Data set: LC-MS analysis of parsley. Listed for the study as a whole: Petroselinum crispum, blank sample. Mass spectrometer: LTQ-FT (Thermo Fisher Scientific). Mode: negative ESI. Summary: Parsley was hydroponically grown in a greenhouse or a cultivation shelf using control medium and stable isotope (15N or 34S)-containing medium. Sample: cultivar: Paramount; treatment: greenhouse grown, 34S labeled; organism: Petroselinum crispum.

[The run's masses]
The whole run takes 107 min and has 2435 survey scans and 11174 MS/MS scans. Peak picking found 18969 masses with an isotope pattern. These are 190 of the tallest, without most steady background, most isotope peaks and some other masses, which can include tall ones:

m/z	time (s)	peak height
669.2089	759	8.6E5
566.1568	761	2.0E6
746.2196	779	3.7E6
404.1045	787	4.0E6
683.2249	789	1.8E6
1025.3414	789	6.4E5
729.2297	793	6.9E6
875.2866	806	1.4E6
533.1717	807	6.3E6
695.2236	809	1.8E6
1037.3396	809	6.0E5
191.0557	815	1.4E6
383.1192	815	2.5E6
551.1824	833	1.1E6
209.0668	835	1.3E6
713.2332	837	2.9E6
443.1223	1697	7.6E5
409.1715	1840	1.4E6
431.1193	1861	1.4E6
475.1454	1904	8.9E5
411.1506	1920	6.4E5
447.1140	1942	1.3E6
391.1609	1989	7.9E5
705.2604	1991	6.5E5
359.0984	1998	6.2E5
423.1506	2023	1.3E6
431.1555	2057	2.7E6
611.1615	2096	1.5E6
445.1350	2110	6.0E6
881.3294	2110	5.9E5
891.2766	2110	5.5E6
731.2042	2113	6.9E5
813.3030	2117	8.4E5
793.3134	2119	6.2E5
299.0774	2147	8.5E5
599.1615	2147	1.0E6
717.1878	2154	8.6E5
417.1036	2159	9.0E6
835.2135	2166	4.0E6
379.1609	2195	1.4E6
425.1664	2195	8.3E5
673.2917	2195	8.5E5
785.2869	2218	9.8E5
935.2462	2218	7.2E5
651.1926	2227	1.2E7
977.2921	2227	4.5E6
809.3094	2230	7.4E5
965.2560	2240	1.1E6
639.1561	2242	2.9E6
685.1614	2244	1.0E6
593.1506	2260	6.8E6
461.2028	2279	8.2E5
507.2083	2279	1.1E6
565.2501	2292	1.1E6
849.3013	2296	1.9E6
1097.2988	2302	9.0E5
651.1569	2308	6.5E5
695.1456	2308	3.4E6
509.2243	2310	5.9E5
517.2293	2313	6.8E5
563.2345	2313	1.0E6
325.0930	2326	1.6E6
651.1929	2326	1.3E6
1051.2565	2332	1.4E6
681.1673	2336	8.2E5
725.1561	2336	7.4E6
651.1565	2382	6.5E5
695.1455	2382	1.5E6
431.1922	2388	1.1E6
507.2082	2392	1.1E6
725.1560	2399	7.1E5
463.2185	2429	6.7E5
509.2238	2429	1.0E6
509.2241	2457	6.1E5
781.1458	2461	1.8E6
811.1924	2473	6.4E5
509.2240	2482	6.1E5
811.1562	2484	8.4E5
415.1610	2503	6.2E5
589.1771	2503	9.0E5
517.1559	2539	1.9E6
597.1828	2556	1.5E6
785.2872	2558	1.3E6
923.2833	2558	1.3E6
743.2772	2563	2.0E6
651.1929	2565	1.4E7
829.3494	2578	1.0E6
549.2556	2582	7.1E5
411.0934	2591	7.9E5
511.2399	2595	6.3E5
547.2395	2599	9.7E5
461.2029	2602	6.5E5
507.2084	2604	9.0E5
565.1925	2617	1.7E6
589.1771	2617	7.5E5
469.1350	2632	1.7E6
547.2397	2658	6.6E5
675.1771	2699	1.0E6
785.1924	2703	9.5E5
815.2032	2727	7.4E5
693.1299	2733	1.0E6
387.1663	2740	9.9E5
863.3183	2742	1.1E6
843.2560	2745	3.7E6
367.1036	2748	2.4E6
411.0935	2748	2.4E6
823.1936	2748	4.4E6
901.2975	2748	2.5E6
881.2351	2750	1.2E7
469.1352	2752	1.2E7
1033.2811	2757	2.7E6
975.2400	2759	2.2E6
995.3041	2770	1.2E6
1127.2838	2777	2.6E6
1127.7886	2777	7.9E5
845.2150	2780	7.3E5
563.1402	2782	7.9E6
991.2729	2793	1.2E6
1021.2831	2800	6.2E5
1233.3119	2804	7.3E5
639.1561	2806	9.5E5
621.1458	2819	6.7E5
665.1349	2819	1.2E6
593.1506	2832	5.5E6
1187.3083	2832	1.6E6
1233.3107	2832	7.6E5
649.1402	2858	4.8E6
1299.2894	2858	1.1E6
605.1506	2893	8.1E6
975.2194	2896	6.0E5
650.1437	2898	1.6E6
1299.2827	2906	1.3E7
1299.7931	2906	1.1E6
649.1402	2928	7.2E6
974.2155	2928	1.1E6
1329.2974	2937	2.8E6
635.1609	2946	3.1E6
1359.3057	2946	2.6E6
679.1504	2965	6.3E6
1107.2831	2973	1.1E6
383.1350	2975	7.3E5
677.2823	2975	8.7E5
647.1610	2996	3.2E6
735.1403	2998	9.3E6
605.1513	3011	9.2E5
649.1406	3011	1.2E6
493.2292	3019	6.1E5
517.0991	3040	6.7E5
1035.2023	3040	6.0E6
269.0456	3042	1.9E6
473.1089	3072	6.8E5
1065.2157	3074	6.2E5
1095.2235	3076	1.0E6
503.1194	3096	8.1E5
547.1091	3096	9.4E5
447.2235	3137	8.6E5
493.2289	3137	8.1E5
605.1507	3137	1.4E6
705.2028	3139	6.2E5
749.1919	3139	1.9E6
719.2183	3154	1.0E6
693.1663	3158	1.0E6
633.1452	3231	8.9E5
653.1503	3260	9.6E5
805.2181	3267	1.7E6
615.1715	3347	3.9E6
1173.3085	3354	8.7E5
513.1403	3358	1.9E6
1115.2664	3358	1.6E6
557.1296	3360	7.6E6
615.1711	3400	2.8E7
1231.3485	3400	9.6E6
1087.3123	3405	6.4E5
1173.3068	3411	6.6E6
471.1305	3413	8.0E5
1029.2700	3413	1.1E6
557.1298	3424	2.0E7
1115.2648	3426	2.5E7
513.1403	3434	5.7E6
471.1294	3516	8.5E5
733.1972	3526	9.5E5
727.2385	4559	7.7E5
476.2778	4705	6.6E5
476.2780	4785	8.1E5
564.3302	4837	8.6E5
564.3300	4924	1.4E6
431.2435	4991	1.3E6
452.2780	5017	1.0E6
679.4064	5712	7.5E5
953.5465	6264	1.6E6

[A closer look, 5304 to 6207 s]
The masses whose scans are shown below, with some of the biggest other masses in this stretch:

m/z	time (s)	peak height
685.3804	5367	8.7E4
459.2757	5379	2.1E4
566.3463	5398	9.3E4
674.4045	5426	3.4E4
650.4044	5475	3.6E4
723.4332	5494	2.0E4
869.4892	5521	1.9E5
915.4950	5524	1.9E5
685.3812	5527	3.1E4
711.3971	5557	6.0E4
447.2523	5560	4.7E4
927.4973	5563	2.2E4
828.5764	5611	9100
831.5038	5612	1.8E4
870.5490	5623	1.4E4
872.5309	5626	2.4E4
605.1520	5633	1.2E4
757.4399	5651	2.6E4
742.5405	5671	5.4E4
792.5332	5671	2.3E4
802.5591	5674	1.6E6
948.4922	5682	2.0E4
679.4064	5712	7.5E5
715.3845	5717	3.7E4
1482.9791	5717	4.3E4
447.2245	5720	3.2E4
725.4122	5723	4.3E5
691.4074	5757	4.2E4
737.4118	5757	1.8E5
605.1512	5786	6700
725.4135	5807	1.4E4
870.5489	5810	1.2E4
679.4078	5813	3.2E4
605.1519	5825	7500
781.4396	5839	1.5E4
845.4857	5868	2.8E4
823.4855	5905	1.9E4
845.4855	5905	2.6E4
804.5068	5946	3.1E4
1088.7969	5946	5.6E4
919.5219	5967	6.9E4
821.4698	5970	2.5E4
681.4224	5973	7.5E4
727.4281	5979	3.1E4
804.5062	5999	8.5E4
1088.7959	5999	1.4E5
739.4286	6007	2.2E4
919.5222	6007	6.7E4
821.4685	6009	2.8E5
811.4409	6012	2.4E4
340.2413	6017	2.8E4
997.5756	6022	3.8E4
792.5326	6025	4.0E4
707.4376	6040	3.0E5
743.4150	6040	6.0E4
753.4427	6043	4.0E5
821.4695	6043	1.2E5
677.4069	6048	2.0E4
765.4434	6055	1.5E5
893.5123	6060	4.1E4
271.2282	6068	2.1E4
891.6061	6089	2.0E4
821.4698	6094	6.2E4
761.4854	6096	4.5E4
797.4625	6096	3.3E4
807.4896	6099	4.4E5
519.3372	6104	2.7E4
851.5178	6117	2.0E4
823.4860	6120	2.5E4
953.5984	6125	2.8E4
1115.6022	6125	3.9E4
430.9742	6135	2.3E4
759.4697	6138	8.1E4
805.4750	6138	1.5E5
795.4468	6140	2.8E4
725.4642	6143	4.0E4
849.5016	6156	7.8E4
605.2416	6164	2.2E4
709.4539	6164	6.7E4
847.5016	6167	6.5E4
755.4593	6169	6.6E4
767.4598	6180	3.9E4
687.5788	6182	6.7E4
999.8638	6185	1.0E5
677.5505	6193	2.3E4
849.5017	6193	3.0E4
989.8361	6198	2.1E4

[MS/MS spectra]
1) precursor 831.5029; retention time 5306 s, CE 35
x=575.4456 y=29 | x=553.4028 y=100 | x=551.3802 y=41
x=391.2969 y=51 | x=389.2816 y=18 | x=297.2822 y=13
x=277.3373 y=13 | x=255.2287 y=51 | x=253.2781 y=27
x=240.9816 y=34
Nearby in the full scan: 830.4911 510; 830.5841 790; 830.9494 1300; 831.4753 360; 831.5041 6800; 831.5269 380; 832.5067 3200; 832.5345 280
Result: Best ion formula, uncertain: C43H76O13P-. Estimated probability 0.79.
Peak assignments:
- m/z 389.2816 C21H42O4P-
- m/z 391.2969 C21H44O4P-
- m/z 551.3802 C28H55O10-
- m/z 553.4028 C32H58O5P-
- m/z 575.4456 C32H64O6P-

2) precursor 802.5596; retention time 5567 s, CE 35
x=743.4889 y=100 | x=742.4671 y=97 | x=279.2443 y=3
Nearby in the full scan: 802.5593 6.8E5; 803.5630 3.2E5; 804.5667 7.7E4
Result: Composition C43H81NO10P-; not identified further. Estimated probability 0.97.
Peak assignments:
- m/z 743.4889 C40H72O10P- (loss of C3H9N)

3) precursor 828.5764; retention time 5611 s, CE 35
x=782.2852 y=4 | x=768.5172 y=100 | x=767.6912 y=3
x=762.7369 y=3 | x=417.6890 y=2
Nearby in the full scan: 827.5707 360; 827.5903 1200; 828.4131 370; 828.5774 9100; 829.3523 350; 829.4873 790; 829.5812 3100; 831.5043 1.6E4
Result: Best ion formula, uncertain: C45H83NO10P-. Estimated probability 0.69.
Peak assignments:
- m/z 768.5172 C42H75NO9P- (loss of C3H8O)

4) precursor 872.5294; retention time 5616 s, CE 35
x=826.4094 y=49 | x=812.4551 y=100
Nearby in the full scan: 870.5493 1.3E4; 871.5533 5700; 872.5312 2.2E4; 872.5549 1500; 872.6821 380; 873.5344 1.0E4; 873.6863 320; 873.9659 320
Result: Composition C45H79NO13P-; not identified further. This scan alone may not settle the call.

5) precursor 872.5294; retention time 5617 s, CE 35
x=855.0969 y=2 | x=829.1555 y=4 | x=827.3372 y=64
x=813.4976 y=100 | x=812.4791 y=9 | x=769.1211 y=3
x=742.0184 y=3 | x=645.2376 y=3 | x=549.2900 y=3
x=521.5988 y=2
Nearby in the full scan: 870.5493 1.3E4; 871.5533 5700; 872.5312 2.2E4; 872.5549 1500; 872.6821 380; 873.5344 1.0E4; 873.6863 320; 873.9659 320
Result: Composition C45H79NO13P-; not identified further. This scan alone may not settle the call.

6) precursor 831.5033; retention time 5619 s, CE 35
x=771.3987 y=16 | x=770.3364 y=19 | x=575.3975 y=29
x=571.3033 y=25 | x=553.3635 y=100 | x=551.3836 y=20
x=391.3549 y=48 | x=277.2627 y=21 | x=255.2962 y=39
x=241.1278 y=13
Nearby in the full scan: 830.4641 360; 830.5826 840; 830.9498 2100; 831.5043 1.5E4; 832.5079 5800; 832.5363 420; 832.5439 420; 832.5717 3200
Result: Best ion formula, uncertain: C43H76O13P-. This scan alone may not settle the call.

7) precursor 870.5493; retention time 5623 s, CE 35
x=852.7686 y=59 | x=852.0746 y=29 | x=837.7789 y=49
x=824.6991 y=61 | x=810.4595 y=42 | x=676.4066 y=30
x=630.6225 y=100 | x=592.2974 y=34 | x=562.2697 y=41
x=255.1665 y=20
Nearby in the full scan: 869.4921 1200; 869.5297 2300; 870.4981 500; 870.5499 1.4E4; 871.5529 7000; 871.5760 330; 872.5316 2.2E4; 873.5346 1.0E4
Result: Best ion formula, uncertain: C46H81NO12P-. Some main peaks are unassigned, so the spectrum may be mixed.

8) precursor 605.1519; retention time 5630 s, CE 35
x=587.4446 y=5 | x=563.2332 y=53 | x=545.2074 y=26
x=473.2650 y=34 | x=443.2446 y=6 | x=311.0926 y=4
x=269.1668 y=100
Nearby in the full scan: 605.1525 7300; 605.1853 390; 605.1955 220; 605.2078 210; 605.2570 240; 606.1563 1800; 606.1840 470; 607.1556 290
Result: Composition C28H29O15-; not identified further. This scan alone may not settle the call. Some main peaks are unassigned, so the spectrum may be mixed.

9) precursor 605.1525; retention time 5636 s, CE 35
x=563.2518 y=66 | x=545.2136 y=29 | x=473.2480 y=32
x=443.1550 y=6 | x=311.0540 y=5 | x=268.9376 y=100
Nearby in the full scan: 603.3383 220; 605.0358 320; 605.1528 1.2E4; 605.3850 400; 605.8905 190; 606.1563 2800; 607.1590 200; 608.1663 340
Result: Composition C28H29O15-; not identified further. This scan alone may not settle the call. Some main peaks are unassigned, so the spectrum may be mixed.

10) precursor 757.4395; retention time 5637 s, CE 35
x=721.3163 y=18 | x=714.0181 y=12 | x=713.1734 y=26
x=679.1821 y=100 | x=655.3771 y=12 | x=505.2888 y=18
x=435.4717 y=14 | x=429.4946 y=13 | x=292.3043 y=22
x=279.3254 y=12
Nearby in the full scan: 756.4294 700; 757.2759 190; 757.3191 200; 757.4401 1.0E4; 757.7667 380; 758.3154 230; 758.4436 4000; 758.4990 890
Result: Best ion formula, uncertain: C39H65O14-. This scan alone may not settle the call. Some main peaks are unassigned, so the spectrum may be mixed.

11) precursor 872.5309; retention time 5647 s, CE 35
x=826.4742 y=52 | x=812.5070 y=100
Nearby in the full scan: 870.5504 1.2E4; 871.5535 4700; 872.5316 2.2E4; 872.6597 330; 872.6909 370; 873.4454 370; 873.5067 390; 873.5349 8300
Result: Best ion formula, uncertain: C45H79NO13P-. This scan alone may not settle the call. Estimated probability 0.79.
Peak assignments:
- m/z 812.5070 C43H75NO11P- (loss of C2H4O2)

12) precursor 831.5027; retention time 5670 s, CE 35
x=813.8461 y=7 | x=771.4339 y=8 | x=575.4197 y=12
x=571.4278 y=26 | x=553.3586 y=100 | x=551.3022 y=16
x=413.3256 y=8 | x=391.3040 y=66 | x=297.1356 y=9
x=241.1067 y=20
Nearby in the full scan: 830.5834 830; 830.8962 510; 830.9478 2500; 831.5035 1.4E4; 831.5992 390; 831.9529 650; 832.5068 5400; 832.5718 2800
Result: Best ion formula, uncertain: C43H76O13P-. This scan alone may not settle the call.

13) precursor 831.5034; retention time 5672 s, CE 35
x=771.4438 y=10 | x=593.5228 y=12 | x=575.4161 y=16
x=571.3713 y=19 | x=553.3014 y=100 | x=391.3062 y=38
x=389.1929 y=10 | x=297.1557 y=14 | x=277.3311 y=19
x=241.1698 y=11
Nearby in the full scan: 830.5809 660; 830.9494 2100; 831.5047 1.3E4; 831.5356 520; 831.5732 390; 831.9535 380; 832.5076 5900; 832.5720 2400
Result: Best ion formula, uncertain: C43H76O13P-. This scan alone may not settle the call. Estimated probability 0.80.
Peak assignments:
- m/z 297.1557 C12H25O8-
- m/z 391.3062 C21H43O6-
- m/z 575.4161 C31H59O9-
- m/z 771.4438 C40H68O12P- (loss of C3H8O)

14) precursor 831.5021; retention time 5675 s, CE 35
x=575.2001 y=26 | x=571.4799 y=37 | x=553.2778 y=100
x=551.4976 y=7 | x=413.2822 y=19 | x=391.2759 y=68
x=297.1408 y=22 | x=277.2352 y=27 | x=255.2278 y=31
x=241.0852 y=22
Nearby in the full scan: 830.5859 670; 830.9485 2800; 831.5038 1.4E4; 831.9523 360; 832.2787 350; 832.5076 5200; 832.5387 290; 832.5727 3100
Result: C43H76O13P-; most likely C43H77O13P as [M-H]-. No structure assigned. Estimated probability 0.74. Likely class: Glycerophospholipids.
Peak assignments:
- m/z 241.0852 C8H18O6P-
- m/z 413.2822 C23H42O4P-
- m/z 553.2778 C25H46O11P-

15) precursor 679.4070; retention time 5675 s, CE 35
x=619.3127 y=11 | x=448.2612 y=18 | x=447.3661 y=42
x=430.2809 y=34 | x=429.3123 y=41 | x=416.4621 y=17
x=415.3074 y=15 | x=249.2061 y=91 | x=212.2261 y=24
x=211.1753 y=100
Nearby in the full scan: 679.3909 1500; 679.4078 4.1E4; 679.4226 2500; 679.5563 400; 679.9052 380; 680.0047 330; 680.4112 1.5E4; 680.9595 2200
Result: No formula scored well. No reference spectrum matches.

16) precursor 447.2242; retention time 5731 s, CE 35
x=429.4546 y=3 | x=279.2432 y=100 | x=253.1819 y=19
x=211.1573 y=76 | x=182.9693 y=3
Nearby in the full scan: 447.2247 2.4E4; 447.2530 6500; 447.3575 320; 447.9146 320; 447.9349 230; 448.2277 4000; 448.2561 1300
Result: Formula candidates: C22H31N4O6-, score 0.39. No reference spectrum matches.

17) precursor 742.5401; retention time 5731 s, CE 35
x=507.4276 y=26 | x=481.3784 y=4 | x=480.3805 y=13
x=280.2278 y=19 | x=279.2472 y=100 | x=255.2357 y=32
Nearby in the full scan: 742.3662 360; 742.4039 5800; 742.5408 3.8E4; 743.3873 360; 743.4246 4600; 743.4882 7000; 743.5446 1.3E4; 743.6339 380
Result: Best ion formula, uncertain: C41H77NO8P-. This ion alone may not settle the call.

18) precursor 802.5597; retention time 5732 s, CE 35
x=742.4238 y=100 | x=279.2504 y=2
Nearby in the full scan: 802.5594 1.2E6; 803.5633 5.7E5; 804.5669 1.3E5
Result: Best ion formula, uncertain: C43H81NO10P-. This scan alone may not settle the call. Some main peaks are unassigned, so the spectrum may be mixed.

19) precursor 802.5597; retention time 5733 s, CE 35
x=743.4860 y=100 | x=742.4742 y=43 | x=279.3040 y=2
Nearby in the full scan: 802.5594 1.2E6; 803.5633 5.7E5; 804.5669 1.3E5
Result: Best ion formula, uncertain: C43H81NO10P-. Estimated probability 0.89.
Peak assignments:
- m/z 743.4860 C40H72O10P- (loss of C3H9N)

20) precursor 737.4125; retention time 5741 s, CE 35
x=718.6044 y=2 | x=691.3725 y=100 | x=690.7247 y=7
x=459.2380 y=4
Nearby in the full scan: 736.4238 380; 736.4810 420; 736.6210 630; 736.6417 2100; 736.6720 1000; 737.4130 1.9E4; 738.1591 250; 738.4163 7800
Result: Precursor loses C2H6O to 691.3725. Formula candidates: C40H57N4O9-, score 0.10. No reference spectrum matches.

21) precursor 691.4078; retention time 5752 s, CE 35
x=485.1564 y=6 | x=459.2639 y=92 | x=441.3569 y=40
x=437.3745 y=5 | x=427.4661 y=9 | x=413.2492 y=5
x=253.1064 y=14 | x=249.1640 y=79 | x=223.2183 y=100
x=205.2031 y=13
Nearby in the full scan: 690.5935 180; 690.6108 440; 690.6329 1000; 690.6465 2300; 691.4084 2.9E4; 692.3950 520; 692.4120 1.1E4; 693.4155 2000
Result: Formula candidates: C39H55N4O7-, score 0.08. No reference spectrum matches.

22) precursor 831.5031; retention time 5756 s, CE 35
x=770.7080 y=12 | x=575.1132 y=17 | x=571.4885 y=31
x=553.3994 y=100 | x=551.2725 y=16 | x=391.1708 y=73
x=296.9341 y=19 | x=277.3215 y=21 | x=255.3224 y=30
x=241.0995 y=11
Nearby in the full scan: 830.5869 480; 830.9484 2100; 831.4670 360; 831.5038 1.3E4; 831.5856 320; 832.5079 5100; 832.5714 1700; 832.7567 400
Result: Best ion formula, uncertain: C43H76O13P-.

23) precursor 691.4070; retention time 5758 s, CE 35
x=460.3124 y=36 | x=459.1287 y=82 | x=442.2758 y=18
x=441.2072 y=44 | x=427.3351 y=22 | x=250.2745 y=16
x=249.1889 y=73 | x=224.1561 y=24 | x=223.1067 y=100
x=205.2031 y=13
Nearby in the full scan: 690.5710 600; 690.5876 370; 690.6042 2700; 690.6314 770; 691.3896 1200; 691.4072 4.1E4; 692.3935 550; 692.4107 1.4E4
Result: Best ion formula, uncertain: C38H59O11-. This scan alone may not settle the call. Some main peaks are unassigned, so the spectrum may be mixed.

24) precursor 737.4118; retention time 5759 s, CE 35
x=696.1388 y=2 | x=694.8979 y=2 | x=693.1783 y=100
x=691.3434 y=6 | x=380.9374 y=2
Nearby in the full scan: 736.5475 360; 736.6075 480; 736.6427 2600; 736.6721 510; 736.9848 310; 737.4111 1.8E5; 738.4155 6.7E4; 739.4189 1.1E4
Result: Best ion formula, uncertain: C39H61O13-. This ion alone may not settle the call. Some main peaks are unassigned, so the spectrum may be mixed.

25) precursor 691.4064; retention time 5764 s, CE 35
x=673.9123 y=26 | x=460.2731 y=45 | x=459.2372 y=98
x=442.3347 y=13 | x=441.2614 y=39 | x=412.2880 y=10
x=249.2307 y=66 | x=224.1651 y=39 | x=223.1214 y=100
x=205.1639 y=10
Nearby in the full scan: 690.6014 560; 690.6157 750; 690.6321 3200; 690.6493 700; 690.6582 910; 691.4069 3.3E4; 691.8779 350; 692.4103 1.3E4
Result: Best ion formula, uncertain: C38H59O11-. This scan alone may not settle the call. Some main peaks are unassigned, so the spectrum may be mixed.

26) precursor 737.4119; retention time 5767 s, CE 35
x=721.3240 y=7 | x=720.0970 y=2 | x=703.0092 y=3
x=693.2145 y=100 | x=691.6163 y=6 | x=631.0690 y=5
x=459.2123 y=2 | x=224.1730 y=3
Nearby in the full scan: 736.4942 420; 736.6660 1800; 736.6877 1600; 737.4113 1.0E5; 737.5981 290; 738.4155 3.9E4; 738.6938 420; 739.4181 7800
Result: Best ion formula, uncertain: C39H61O13-. This ion alone may not settle the call. Some main peaks are unassigned, so the spectrum may be mixed.

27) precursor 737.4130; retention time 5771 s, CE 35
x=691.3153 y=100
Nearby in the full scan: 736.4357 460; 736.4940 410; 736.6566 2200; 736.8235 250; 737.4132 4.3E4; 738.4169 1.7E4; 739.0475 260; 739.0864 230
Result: Best ion formula, uncertain: C39H61O13-. This ion alone may not settle the call. Some main peaks are unassigned, so the spectrum may be mixed.

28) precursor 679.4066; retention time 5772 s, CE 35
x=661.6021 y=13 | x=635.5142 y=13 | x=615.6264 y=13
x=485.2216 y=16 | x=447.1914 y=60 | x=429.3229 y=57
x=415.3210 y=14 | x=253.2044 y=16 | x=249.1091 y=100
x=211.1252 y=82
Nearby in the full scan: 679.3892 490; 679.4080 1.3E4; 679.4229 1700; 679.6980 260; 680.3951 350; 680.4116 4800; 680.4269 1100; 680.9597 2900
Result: Best ion formula, uncertain: C37H59O11-. This ion alone may not settle the call. Some main peaks are unassigned, so the spectrum may be mixed.

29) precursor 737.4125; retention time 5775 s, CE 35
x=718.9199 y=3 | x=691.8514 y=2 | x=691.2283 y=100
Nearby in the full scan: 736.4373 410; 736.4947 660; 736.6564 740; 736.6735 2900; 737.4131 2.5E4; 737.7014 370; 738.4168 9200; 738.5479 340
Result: Best ion formula, uncertain: C39H61O13-. This ion alone may not settle the call. Some main peaks are unassigned, so the spectrum may be mixed.

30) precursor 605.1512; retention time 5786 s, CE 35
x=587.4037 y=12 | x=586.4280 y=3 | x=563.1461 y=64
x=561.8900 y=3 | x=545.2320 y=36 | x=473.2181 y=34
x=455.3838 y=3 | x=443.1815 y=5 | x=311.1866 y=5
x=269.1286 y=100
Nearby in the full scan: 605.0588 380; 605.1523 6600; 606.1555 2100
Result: Composition C28H29O15-; not identified further. This scan alone may not settle the call. Some main peaks are unassigned, so the spectrum may be mixed.

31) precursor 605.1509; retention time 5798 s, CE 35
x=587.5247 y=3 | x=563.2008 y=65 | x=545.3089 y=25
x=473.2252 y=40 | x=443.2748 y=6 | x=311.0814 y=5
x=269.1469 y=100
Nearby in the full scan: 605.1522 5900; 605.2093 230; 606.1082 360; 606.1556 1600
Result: Composition C28H29O15-; not identified further. This scan alone may not settle the call. Some main peaks are unassigned, so the spectrum may be mixed.

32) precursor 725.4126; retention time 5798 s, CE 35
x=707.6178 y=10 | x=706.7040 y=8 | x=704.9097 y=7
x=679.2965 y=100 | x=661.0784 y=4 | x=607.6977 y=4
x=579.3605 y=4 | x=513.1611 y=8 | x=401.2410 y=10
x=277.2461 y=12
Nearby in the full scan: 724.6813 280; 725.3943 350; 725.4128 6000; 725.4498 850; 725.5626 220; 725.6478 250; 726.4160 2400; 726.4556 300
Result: Best ion formula, uncertain: C38H61O13-. This scan alone may not settle the call. Some main peaks are unassigned, so the spectrum may be mixed.

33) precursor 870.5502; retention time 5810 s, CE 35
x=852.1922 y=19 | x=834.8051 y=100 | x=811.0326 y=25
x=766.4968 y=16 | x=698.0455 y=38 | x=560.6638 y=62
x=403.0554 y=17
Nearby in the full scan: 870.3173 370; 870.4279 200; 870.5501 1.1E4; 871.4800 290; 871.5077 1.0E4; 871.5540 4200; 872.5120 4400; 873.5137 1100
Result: Best ion formula, uncertain: C46H81NO12P-. Some main peaks are unassigned, so the spectrum may be mixed.

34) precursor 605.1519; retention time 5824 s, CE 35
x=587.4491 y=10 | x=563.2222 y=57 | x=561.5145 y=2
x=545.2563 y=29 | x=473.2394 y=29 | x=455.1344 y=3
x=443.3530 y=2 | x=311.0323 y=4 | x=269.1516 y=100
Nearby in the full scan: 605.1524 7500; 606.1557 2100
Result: Composition C28H29O15-; not identified further. This scan alone may not settle the call. Some main peaks are unassigned, so the spectrum may be mixed.

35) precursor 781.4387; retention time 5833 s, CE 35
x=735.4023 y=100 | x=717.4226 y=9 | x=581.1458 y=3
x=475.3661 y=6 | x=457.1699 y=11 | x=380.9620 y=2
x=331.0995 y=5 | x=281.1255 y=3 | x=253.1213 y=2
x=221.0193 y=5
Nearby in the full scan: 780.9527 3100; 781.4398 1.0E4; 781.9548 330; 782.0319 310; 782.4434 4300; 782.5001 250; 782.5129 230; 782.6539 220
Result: Best ion formula, uncertain: C41H65O14-. This scan alone may not settle the call.

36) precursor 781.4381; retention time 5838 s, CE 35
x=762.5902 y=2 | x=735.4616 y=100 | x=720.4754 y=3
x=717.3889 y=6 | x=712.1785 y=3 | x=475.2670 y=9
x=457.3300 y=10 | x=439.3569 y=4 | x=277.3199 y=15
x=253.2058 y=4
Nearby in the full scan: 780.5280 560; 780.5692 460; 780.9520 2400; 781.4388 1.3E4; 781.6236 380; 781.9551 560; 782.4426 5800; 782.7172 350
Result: Best ion formula, uncertain: C41H65O14-. This scan alone may not settle the call. Some main peaks are unassigned, so the spectrum may be mixed.

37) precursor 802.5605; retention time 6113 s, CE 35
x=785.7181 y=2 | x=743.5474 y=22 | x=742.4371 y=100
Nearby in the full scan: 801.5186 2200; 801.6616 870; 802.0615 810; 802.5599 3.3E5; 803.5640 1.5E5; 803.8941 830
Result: Best ion formula, uncertain: C43H81NO10P-. Some main peaks are unassigned, so the spectrum may be mixed.

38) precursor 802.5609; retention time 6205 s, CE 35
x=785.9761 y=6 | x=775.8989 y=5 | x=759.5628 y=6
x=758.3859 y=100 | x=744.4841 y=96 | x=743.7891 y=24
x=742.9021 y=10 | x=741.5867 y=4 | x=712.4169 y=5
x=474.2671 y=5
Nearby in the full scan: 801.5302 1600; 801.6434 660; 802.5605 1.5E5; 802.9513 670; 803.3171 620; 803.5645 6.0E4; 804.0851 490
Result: Best ion formula, uncertain: C43H81NO10P-. Some main peaks are unassigned, so the spectrum may be mixed.

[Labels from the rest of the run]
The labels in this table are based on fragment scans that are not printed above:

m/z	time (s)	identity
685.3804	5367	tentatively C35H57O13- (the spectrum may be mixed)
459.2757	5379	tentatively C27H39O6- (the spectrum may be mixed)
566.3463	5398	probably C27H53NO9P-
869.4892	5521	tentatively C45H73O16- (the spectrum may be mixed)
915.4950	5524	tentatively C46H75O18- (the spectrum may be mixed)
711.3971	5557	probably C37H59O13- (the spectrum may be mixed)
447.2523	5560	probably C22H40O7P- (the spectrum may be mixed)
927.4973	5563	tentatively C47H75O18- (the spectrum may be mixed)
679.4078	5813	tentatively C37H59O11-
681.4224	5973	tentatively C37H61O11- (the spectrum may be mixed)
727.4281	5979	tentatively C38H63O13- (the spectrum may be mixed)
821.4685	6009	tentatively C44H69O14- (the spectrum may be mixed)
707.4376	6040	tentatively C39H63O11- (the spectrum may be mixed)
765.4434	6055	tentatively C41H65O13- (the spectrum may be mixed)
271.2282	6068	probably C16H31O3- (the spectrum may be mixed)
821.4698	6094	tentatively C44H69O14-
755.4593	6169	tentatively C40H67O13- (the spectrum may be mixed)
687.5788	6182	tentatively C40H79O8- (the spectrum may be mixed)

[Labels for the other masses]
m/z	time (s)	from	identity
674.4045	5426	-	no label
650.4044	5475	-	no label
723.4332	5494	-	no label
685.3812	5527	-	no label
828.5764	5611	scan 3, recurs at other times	tentatively C45H83NO10P- (perhaps background, or a peak's tail)
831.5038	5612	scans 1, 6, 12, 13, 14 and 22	probably C43H77O13P [M-H]-
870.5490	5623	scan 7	tentatively C46H81NO12P- (the spectrum may be mixed)
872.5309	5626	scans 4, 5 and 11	probably C45H79NO13P-
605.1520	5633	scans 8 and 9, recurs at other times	probably C28H29O15- (the spectrum may be mixed) (perhaps background, or a peak's tail)
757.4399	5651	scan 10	tentatively C39H65O14- (the spectrum may be mixed)
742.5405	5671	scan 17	tentatively C41H77NO8P-
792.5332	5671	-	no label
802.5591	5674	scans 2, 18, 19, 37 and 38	C43H81NO10P-
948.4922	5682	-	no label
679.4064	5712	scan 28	tentatively C37H59O11- (the spectrum may be mixed)
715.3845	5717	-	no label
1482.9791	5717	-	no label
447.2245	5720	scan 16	no label
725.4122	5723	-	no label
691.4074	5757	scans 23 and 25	tentatively C38H59O11- (the spectrum may be mixed)
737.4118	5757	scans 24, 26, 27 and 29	tentatively C39H61O13- (the spectrum may be mixed)
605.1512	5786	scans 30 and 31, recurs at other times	probably C28H29O15- (the spectrum may be mixed) (perhaps background, or a peak's tail)
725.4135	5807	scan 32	tentatively C38H61O13- (the spectrum may be mixed)
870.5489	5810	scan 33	tentatively C46H81NO12P- (the spectrum may be mixed)
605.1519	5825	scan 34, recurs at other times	probably C28H29O15- (the spectrum may be mixed) (perhaps background, or a peak's tail)
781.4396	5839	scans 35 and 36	tentatively C41H65O14-
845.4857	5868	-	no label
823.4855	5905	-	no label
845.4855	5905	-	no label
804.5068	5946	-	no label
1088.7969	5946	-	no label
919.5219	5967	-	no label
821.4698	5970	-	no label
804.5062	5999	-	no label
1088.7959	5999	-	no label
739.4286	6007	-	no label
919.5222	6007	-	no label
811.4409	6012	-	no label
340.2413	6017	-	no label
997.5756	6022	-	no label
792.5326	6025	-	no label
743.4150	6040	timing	probably [M+Cl]- of the molecule that gives 707.4376 (tentatively C39H64O11)
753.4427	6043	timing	probably [M+HCOO]- of the molecule that gives 707.4376 (tentatively C39H64O11)
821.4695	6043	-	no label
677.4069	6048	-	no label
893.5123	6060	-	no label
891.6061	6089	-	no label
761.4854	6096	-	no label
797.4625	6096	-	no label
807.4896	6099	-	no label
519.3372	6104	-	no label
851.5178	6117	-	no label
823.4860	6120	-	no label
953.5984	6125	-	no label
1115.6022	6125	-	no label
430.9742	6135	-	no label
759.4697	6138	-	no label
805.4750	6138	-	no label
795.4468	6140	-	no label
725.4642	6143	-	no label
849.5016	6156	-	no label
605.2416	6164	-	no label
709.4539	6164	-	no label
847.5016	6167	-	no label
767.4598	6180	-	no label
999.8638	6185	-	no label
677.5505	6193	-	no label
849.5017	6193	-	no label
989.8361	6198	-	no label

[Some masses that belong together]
- At 6040 s, 3 masses probably come from one molecule, C39H64O11: 707.4376 [M-H]-, 753.4427 [M+HCOO]- and 743.4150 [M+Cl]-.